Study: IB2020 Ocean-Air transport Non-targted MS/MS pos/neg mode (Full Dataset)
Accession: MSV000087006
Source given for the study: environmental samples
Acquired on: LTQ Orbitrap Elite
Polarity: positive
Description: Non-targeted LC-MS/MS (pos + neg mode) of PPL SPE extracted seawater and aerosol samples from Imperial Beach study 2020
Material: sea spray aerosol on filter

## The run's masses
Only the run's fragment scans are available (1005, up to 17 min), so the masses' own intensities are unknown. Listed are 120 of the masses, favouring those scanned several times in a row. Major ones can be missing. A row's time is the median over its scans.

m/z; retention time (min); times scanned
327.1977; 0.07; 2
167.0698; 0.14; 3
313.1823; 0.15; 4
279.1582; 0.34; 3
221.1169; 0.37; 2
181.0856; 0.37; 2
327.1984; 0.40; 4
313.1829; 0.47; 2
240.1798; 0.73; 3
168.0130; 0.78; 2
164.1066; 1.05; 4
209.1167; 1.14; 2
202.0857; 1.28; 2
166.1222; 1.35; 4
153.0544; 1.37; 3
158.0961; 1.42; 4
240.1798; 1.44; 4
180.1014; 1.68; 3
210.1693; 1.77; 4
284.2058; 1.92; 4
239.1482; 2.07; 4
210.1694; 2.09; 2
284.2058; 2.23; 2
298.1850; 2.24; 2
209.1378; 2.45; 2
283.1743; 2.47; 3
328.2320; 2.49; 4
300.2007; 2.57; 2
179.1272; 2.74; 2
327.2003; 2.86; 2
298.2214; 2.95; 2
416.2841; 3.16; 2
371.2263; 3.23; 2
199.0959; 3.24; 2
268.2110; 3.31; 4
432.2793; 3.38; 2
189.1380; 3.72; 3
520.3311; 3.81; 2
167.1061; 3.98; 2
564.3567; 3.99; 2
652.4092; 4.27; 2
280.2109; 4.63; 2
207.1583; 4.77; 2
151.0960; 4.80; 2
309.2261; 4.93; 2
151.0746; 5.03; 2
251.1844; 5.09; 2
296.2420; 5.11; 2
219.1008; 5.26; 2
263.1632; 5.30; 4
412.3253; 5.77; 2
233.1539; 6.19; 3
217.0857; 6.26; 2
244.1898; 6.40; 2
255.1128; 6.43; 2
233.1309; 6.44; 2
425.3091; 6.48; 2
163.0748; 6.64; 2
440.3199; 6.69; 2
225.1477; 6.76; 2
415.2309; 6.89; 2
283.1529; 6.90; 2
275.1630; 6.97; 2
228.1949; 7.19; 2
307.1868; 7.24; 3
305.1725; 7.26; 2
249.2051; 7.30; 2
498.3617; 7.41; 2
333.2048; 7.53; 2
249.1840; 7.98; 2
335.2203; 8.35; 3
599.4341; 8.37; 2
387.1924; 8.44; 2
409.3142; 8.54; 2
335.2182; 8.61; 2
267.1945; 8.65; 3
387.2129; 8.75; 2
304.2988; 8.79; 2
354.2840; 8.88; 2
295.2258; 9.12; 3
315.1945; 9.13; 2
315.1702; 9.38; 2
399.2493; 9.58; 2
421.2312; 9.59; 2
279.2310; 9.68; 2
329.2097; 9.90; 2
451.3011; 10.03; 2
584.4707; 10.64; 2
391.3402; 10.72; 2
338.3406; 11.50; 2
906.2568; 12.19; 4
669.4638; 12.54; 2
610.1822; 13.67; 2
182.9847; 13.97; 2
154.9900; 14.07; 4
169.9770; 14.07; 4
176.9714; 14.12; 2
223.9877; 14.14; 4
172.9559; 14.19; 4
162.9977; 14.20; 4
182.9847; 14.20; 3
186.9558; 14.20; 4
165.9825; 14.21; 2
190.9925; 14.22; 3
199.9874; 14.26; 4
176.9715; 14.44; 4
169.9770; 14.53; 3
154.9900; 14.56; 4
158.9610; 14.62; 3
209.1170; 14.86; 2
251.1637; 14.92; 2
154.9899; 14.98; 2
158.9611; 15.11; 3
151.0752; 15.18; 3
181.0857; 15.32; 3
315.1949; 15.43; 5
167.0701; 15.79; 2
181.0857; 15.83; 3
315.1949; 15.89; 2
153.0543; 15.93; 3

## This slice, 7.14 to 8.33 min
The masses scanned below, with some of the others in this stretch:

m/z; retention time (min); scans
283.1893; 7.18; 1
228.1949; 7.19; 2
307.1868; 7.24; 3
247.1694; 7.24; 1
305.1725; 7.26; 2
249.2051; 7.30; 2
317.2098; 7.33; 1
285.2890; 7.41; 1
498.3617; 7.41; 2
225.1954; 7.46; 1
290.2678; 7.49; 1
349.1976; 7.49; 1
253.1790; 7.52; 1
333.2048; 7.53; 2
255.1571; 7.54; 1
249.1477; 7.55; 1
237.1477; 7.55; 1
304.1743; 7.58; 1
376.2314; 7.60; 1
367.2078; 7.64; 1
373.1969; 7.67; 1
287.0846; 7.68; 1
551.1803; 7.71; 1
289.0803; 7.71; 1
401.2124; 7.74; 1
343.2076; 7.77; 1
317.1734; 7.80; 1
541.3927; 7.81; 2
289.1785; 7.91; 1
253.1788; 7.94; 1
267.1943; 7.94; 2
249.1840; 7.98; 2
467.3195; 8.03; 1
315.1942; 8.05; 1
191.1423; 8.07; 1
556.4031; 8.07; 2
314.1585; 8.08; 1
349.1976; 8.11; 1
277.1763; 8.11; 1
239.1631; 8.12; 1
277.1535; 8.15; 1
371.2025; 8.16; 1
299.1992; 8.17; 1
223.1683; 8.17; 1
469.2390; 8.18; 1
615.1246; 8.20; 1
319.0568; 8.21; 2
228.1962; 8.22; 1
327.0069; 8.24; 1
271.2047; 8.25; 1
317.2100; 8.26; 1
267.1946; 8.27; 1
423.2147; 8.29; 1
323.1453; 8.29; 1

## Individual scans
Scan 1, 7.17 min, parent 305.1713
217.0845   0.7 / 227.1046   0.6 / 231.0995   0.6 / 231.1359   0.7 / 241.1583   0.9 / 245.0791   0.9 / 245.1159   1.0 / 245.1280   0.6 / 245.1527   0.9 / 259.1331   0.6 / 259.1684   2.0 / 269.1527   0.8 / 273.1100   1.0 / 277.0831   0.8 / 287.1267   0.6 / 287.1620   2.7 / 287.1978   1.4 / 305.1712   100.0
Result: Composition C16H26NaO4+; not identified further. Another ion of the same compound would help confirm this.

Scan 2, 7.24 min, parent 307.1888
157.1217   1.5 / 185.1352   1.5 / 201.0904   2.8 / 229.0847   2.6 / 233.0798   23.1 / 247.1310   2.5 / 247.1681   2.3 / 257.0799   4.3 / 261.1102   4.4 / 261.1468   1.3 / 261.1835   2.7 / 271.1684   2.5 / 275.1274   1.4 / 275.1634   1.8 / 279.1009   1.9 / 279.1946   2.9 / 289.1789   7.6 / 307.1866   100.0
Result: Mass differences fit H2O to 289.1789, CO to 279.1946, 2 H2O to 271.1684, CH2O2 to 261.1835. Low-mass fragments fit 157.1217 C9H17O2+.

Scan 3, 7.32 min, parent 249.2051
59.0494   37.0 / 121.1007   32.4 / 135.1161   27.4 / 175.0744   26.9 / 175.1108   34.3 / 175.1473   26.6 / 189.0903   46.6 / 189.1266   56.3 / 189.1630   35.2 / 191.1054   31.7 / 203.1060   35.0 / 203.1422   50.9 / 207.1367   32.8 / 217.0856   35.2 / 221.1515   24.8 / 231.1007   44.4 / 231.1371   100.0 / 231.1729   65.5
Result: Tentative composition C13H29O4+. This spectrum alone may not be enough to confirm it.

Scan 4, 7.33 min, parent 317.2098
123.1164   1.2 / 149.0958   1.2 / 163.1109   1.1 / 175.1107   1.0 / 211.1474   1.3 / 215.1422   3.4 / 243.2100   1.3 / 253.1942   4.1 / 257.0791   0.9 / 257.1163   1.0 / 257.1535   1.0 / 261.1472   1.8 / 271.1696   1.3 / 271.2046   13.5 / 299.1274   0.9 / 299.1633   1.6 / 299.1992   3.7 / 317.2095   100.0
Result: Likely formula C20H28O3 ([M+H]+, ion C20H29O3+). Class: Prenol lipids.
Peaks: 317.2095: C20H29O3+ (precursor); 299.1992: C20H27O2+; 271.2046: C19H27O+; 261.1472: C16H21O3+; 253.1942: C19H25+; 243.2100: C18H27+; 215.1422: C15H19O+; 211.1474: C16H19+; 175.1107: C12H15O+; 163.1109: C11H15O+; 149.0958: C10H13O+; 123.1164: C9H15+
Structure candidates for C20H28O3 [M+H]+, most likely first: 0.06 7-oxo-13-epi-pimara-8,15-dien-18-oic acid, C=CC1(C)CCC2=C(C1)C(=O)CC1C(C)(C(=O)O)CCCC21C; 0.06 C=CC1(C)CCC2=C(CCC3C(C)(C(=O)O)CCCC23C)C1=O; 0.03 C=CC1(C)CC2CCC3C(C)(C(=O)O)CCCC3(C)C2=CC1=O; 0.85 something else

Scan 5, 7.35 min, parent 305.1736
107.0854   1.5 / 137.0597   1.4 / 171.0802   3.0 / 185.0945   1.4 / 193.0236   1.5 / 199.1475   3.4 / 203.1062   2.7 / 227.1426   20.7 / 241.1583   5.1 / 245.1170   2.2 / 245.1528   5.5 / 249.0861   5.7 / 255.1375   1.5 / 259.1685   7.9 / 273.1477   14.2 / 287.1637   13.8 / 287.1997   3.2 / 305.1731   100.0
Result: Likely formula C18H24O4 ([M+H]+, ion C18H25O4+).
Peaks: 305.1731: C18H25O4+ (precursor); 287.1637: C18H23O3+; 273.1477: C17H21O3+; 259.1685: C17H23O2+; 255.1375: C17H19O2+; 245.1528: C16H21O2+; 245.1170: C15H17O3+; 241.1583: C17H21O+; 227.1426: C16H19O+; 203.1062: C13H15O2+; 199.1475: C15H19+; 185.0945: C13H13O+; 171.0802: C12H11O+; 137.0597: C8H9O2+; 107.0854: C8H11+

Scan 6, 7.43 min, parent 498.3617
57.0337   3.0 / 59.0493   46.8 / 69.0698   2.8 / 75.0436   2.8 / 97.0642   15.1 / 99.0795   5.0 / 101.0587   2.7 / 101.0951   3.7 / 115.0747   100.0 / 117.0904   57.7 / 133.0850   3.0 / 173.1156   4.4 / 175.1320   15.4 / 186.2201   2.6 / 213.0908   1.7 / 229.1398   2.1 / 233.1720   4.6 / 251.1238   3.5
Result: Likely formula C24H48O9 ([M+NH4]+, ion C24H52NO9+).
Peaks: 175.1320: C9H19O3+; 173.1156: C9H17O3+; 117.0904: C6H13O2+; 115.0747: C6H11O2+; 99.0795: C6H11O+; 97.0642: C6H9O+; 59.0493: C3H7O+

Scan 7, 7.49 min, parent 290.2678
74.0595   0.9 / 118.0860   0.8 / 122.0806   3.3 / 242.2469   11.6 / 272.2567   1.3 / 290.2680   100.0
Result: Likely formula C16H35NO3 ([M+H]+, ion C16H36NO3+).
Peaks: 290.2680: C16H36NO3+ (precursor); 272.2567: C16H34NO2+; 242.2469: C15H32NO+; 122.0806: C4H12NO3+; 118.0860: C5H12NO2+; 74.0595: C3H8NO+

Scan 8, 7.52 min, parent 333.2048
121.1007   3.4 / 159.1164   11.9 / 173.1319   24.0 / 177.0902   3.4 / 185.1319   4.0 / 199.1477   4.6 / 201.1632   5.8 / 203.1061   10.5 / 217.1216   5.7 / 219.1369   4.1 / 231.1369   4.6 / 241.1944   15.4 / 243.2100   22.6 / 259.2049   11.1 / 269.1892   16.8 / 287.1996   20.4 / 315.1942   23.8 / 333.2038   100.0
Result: Composition C20H29O4+; not identified further.
Peaks: 333.2038: C20H29O4+ (precursor); 315.1942: C20H27O3+; 287.1996: C19H27O2+; 269.1892: C19H25O+; 259.2049: C18H27O+; 243.2100: C18H27+; 241.1944: C18H25+; 231.1369: C15H19O2+; 219.1369: C14H19O2+; 217.1216: C14H17O2+; 203.1061: C13H15O2+; 201.1632: C15H21+; 199.1477: C15H19+; 185.1319: C14H17+; 177.0902: C11H13O2+; 173.1319: C13H17+; 159.1164: C12H15+; 121.1007: C9H13+

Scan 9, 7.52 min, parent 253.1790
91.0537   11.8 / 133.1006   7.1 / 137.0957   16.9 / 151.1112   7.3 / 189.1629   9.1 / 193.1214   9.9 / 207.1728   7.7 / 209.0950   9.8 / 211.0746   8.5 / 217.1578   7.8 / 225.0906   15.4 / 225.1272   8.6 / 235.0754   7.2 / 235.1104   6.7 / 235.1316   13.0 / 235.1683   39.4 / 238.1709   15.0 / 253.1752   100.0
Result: Mass differences fit H2O to 235.1683, 2 H2O to 217.1578, CH2O2 to 207.1728, CH2O2 + H2O to 189.1629. Low-mass fragments fit 151.1112 C10H15O+, 137.0957 C9H13O+, 133.1006 C10H13+, 91.0537 C7H7+. Possible markers: 91.0537 (benzyl or tropylium).

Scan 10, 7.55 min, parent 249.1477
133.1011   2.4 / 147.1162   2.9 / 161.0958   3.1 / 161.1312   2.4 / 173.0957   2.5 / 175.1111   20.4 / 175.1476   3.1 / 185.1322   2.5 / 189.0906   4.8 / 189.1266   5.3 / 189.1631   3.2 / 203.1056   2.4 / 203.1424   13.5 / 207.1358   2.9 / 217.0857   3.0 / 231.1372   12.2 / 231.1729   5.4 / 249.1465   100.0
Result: Likely formula C15H20O3 ([M+H]+, ion C15H21O3+). Class: Prenol lipids.
Peaks: 249.1465: C15H21O3+ (precursor); 231.1372: C15H19O2+; 203.1424: C14H19O+; 203.1056: C13H15O2+; 189.1266: C13H17O+; 189.0906: C12H13O2+; 185.1322: C14H17+; 175.1476: C13H19+; 175.1111: C12H15O+; 173.0957: C12H13O+; 161.1312: C12H17+; 161.0958: C11H13O+; 147.1162: C11H15+; 133.1011: C10H13+

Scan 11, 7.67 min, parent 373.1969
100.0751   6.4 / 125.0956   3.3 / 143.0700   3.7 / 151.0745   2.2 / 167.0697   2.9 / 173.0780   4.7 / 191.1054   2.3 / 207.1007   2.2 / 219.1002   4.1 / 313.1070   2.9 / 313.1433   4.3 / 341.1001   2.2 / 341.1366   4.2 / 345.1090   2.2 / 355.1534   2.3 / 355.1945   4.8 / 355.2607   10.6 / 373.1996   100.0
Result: Low-mass fragments fit 167.0697 C9H11O3+, 143.0700 C7H11O3+, 125.0956 C8H13O+, 100.0751 C5H10NO+.

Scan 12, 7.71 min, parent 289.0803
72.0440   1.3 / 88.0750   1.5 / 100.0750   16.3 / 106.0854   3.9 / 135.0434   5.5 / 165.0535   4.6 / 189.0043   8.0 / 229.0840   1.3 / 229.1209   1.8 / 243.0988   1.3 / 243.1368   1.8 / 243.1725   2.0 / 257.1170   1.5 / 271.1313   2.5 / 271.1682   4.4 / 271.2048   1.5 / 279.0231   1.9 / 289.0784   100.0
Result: Low-mass fragments fit 106.0854 C4H12NO2+, 100.0750 C5H10NO+, 88.0750 C4H10NO+, 72.0440 C3H6NO+. Candidate ion formulas, none certain: C14H13N2O5+, score 0.27.

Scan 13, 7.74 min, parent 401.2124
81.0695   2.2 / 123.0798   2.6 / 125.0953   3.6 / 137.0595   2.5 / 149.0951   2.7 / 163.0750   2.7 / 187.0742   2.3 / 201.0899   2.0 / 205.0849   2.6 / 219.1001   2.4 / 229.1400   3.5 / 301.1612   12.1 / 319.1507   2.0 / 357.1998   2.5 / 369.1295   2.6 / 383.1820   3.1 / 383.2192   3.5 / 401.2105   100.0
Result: Low-mass fragments fit 149.0951 C10H13O+, 137.0595 C8H9O2+, 125.0953 C8H13O+, 123.0798 C8H11O+, 81.0695 C6H9+. Candidate ion formulas, none certain: C24H33O3S+, score 0.13.

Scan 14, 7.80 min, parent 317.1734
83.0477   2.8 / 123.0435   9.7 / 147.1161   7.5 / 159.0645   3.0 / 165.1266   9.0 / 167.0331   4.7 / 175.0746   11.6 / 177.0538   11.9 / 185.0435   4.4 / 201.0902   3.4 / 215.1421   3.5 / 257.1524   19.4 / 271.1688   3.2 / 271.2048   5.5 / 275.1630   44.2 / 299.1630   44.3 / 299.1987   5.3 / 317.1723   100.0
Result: Composition C19H25O4+; not identified further.
Peaks: 317.1723: C19H25O4+ (precursor); 299.1630: C19H23O3+; 275.1630: C17H23O3+; 271.1688: C18H23O2+; 257.1524: C17H21O2+; 215.1421: C15H19O+; 201.0902: C13H13O2+; 177.0538: C10H9O3+; 175.0746: C11H11O2+; 167.0331: C8H7O4+; 165.1266: C11H17O+; 159.0645: C7H11O4+; 147.1161: C11H15+; 123.0435: C7H7O2+

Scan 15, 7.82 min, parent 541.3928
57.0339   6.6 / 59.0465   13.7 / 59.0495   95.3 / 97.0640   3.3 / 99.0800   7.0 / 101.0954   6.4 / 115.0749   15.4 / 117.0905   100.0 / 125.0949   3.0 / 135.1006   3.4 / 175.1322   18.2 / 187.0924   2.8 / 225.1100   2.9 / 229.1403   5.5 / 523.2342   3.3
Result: [M+H]+ of C27H56O10, probably PPG (9), CC(O)COC(C)COC(C)COC(C)COC(C)COC(C)COC(C)COC(C)COC(C)CO.
Peaks: 175.1322: C9H19O3+; 117.0905: C6H13O2+; 115.0749: C6H11O2+; 101.0954: C6H13O+; 99.0800: C6H11O+; 59.0495: C3H7O+; 57.0339: C3H5O+
Structure candidates for C27H56O10 [M+H]+, most likely first: 0.78 PPG (9), CC(O)COC(C)COC(C)COC(C)COC(C)COC(C)COC(C)COC(C)COC(C)CO; 0.22 something else

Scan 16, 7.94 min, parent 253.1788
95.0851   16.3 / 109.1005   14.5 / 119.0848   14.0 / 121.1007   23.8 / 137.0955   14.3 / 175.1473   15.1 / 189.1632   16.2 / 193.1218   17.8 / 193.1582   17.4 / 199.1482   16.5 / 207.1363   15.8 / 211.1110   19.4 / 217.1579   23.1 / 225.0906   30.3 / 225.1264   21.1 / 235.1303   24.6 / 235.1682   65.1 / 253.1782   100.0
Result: Likely formula C15H24O3 ([M+H]+, ion C15H25O3+).
Peaks: 253.1782: C15H25O3+ (precursor); 235.1682: C15H23O2+; 217.1579: C15H21O+; 207.1363: C13H19O2+; 193.1582: C13H21O+; 193.1218: C12H17O2+; 189.1632: C14H21+; 175.1473: C13H19+; 137.0955: C9H13O+; 121.1007: C9H13+; 119.0848: C9H11+; 109.1005: C8H13+; 95.0851: C7H11+

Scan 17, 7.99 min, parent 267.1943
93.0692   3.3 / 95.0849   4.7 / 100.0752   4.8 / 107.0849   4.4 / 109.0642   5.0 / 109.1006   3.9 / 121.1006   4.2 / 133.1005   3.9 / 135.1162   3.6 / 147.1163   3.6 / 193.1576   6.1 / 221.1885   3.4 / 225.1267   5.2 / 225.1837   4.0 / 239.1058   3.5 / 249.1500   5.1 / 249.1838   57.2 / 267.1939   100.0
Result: Likely formula C16H26O3 ([M+H]+, ion C16H27O3+).
Peaks: 267.1939: C16H27O3+ (precursor); 249.1838: C16H25O2+; 225.1837: C14H25O2+; 221.1885: C15H25O+; 193.1576: C13H21O+; 147.1163: C11H15+; 135.1162: C10H15+; 133.1005: C10H13+; 121.1006: C9H13+; 109.1006: C8H13+; 109.0642: C7H9O+; 107.0849: C8H11+; 95.0849: C7H11+; 93.0692: C7H9+
Structure candidates for C16H26O3 [M+H]+, most likely first: 0.08 9-(5-propylfuran-2-yl)nonanoic acid, CCCc1ccc(CCCCCCCCC(=O)O)o1; 0.05 3,4-Dimethyl-5-propyl-2-furanheptanoic acid, CCCc1oc(CCCCCCC(=O)O)c(C)c1C; 0.87 something else

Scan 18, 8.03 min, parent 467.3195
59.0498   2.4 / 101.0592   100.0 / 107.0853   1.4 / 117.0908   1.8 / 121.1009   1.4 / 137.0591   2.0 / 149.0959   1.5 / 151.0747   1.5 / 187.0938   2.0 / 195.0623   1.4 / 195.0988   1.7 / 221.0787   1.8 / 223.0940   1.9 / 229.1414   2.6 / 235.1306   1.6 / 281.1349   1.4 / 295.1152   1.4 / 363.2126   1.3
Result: Composition C23H47O9+; not identified further.
Peaks: 101.0592: C5H9O2+

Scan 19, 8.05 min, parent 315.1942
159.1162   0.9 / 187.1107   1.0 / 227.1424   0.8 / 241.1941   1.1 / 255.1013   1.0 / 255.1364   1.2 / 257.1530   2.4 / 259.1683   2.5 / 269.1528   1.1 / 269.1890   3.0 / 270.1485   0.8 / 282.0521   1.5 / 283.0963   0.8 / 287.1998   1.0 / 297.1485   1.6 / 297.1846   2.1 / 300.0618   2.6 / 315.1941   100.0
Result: Composition C20H27O3+; not identified further.
Peaks: 315.1941: C20H27O3+ (precursor); 287.1998: C19H27O2+; 269.1890: C19H25O+; 269.1528: C18H21O2+; 259.1683: C17H23O2+; 257.1530: C17H21O2+; 255.1364: C17H19O2+; 241.1941: C18H25+; 227.1424: C16H19O+; 187.1107: C13H15O+; 159.1162: C12H15+

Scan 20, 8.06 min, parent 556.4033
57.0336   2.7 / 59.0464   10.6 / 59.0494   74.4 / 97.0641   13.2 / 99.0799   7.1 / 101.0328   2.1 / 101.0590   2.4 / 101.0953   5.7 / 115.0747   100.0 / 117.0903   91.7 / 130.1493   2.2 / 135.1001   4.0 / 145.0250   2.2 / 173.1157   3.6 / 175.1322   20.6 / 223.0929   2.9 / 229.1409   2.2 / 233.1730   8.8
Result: Likely formula C27H54O10 ([M+NH4]+, ion C27H58NO10+).
Peaks: 233.1730: C12H25O4+; 175.1322: C9H19O3+; 135.1001: C6H15O3+; 117.0903: C6H13O2+; 115.0747: C6H11O2+; 101.0953: C6H13O+; 99.0799: C6H11O+; 97.0641: C6H9O+; 59.0494: C3H7O+

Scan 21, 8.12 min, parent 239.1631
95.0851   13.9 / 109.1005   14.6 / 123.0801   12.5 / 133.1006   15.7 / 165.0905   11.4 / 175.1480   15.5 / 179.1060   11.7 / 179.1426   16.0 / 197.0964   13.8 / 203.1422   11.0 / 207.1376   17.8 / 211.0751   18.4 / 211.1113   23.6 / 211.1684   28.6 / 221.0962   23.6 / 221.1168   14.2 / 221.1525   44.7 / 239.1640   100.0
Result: Composition C14H23O3+; not identified further.
Peaks: 239.1640: C14H23O3+ (precursor); 221.1525: C14H21O2+; 211.1684: C13H23O2+; 207.1376: C13H19O2+; 203.1422: C14H19O+; 179.1426: C12H19O+; 179.1060: C11H15O2+; 175.1480: C13H19+; 165.0905: C10H13O2+; 133.1006: C10H13+; 123.0801: C8H11O+; 109.1005: C8H13+; 95.0851: C7H11+

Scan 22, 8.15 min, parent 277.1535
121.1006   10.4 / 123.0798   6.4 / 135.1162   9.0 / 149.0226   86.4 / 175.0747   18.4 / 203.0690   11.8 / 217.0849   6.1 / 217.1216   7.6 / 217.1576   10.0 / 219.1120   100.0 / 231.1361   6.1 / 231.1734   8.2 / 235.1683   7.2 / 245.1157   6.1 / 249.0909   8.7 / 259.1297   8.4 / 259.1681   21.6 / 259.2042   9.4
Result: Tentative composition C15H21N2O3+.
Peaks: 219.1120: C12H15N2O2+; 217.1216: C14H17O2+; 217.0849: C13H13O3+; 203.0690: C12H11O3+; 175.0747: C11H11O2+; 149.0226: C8H5O3+; 135.1162: C10H15+; 123.0798: C8H11O+; 121.1006: C9H13+

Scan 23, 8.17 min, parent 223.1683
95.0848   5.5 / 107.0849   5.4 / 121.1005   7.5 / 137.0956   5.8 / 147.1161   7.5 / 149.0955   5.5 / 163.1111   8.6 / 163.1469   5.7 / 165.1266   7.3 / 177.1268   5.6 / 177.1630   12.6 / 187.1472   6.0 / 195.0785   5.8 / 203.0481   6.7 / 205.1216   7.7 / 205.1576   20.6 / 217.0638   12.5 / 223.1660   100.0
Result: Mass differences fit H2O to 205.1576, 2 H2O to 187.1472, CH2O2 to 177.1630, C2H4O2 to 163.1469. Low-mass fragments fit 165.1266 C11H17O+, 163.1469 C12H19+, 163.1111 C11H15O+, 149.0955 C10H13O+, 147.1161 C11H15+, 137.0956 C9H13O+, 121.1005 C9H13+, 107.0849 C8H11+, 95.0848 C7H11+.

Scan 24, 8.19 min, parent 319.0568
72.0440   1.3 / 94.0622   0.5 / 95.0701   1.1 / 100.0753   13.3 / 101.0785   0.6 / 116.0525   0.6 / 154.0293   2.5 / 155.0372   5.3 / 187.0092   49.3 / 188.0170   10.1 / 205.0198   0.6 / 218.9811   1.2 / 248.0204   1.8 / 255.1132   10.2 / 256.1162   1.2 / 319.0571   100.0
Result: Likely formula C10H20N2O2S3 ([M+Na]+, ion C10H20N2NaO2S3+).
Peaks: 319.0571: C10H20N2NaO2S3+ (precursor); 255.1132: C10H20N2NaO2S+; 188.0170: C5H11NNaOS2+; 154.0293: C5H9NNaOS+; 100.0753: C5H10NO+
Structure candidates for C10H20N2O2S3 [M+Na]+, most likely first: 0.20 CCN(CC)C(=O)SSSC(=O)N(CC)CC (in silico); 0.80 something else

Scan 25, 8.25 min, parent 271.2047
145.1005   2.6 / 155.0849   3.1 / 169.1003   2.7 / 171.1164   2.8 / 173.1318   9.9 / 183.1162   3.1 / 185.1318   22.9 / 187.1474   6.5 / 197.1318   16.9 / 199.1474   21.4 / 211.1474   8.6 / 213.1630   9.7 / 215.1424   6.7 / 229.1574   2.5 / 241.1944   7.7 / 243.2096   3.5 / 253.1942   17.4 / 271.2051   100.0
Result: Composition C19H27O+; not identified further.
Peaks: 271.2051: C19H27O+ (precursor); 253.1942: C19H25+; 243.2096: C18H27+; 241.1944: C18H25+; 229.1574: C16H21O+; 215.1424: C15H19O+; 213.1630: C16H21+; 211.1474: C16H19+; 199.1474: C15H19+; 197.1318: C15H17+; 187.1474: C14H19+; 185.1318: C14H17+; 183.1162: C14H15+; 173.1318: C13H17+; 171.1164: C13H15+; 169.1003: C13H13+; 155.0849: C12H11+; 145.1005: C11H13+

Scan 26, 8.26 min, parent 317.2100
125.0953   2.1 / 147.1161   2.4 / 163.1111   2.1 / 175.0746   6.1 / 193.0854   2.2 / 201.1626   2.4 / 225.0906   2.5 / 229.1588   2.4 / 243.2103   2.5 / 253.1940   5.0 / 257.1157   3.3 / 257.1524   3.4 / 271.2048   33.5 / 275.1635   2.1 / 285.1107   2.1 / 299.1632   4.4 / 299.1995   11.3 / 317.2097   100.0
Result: Composition C20H29O3+; not identified further.
Peaks: 317.2097: C20H29O3+ (precursor); 299.1995: C20H27O2+; 275.1635: C17H23O3+; 271.2048: C19H27O+; 257.1524: C17H21O2+; 253.1940: C19H25+; 243.2103: C18H27+; 201.1626: C15H21+; 193.0854: C11H13O3+; 175.0746: C11H11O2+; 163.1111: C11H15O+; 147.1161: C11H15+; 125.0953: C8H13O+

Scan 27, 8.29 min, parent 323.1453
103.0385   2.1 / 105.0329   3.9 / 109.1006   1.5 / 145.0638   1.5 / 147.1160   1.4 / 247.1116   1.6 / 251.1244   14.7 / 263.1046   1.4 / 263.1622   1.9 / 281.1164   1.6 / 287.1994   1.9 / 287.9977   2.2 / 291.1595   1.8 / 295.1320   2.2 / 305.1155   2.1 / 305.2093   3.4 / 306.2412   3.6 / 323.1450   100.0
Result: Tentative composition C15H24NaO6+.

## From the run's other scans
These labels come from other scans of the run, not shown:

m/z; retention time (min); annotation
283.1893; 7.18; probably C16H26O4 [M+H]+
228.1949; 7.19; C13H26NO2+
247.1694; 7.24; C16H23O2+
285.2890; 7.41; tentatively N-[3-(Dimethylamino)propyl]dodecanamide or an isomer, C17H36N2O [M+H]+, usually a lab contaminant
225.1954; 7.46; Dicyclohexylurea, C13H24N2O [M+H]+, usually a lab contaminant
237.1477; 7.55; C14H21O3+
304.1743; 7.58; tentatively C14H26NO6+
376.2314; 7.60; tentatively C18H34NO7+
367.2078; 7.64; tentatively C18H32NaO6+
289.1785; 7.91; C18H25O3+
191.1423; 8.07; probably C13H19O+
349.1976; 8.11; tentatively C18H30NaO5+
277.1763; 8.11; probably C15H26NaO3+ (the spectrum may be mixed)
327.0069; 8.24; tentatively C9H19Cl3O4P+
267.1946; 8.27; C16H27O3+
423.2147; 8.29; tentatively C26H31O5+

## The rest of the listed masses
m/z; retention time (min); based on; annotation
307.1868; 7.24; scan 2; unassigned
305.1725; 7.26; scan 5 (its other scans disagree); probably C18H24O4 [M+H]+
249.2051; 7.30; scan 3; tentatively C13H29O4+
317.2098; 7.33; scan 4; probably C20H28O3 [M+H]+
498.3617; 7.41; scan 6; probably C24H48O9 [M+NH4]+
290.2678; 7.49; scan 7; probably C16H35NO3 [M+H]+
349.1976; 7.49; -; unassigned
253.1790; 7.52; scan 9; unassigned
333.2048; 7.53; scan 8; C20H29O4+
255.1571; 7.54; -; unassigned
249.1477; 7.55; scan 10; probably C15H20O3 [M+H]+
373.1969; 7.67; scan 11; unassigned
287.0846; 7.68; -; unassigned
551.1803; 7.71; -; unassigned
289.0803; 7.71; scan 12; unassigned
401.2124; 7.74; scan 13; unassigned
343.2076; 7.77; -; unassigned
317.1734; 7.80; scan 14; C19H25O4+
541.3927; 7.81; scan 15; likely PPG (9), C27H56O10 [M+H]+, usually a lab contaminant
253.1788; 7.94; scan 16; probably C15H24O3 [M+H]+
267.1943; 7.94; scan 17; probably C16H26O3 [M+H]+
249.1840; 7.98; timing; probably [M+H-H2O]+ of the molecule that gives 267.1943 (C16H26O3)
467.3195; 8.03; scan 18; C23H47O9+
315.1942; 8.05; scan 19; C20H27O3+
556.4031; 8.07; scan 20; probably C27H54O10 [M+NH4]+
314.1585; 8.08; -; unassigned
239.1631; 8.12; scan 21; C14H23O3+
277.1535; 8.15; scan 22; tentatively C15H21N2O3+
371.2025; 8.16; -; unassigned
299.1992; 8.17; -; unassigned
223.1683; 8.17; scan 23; unassigned
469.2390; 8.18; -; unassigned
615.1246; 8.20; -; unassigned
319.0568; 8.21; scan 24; probably C10H20N2O2S3 [M+Na]+
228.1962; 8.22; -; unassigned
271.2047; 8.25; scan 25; C19H27O+
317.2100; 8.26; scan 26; C20H29O3+
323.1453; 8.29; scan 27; tentatively C15H24NaO6+

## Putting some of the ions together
- At 7.94 min, 2 masses probably come from one molecule, C16H26O3: 267.1943 [M+H]+ and 249.1840 [M+H-H2O]+.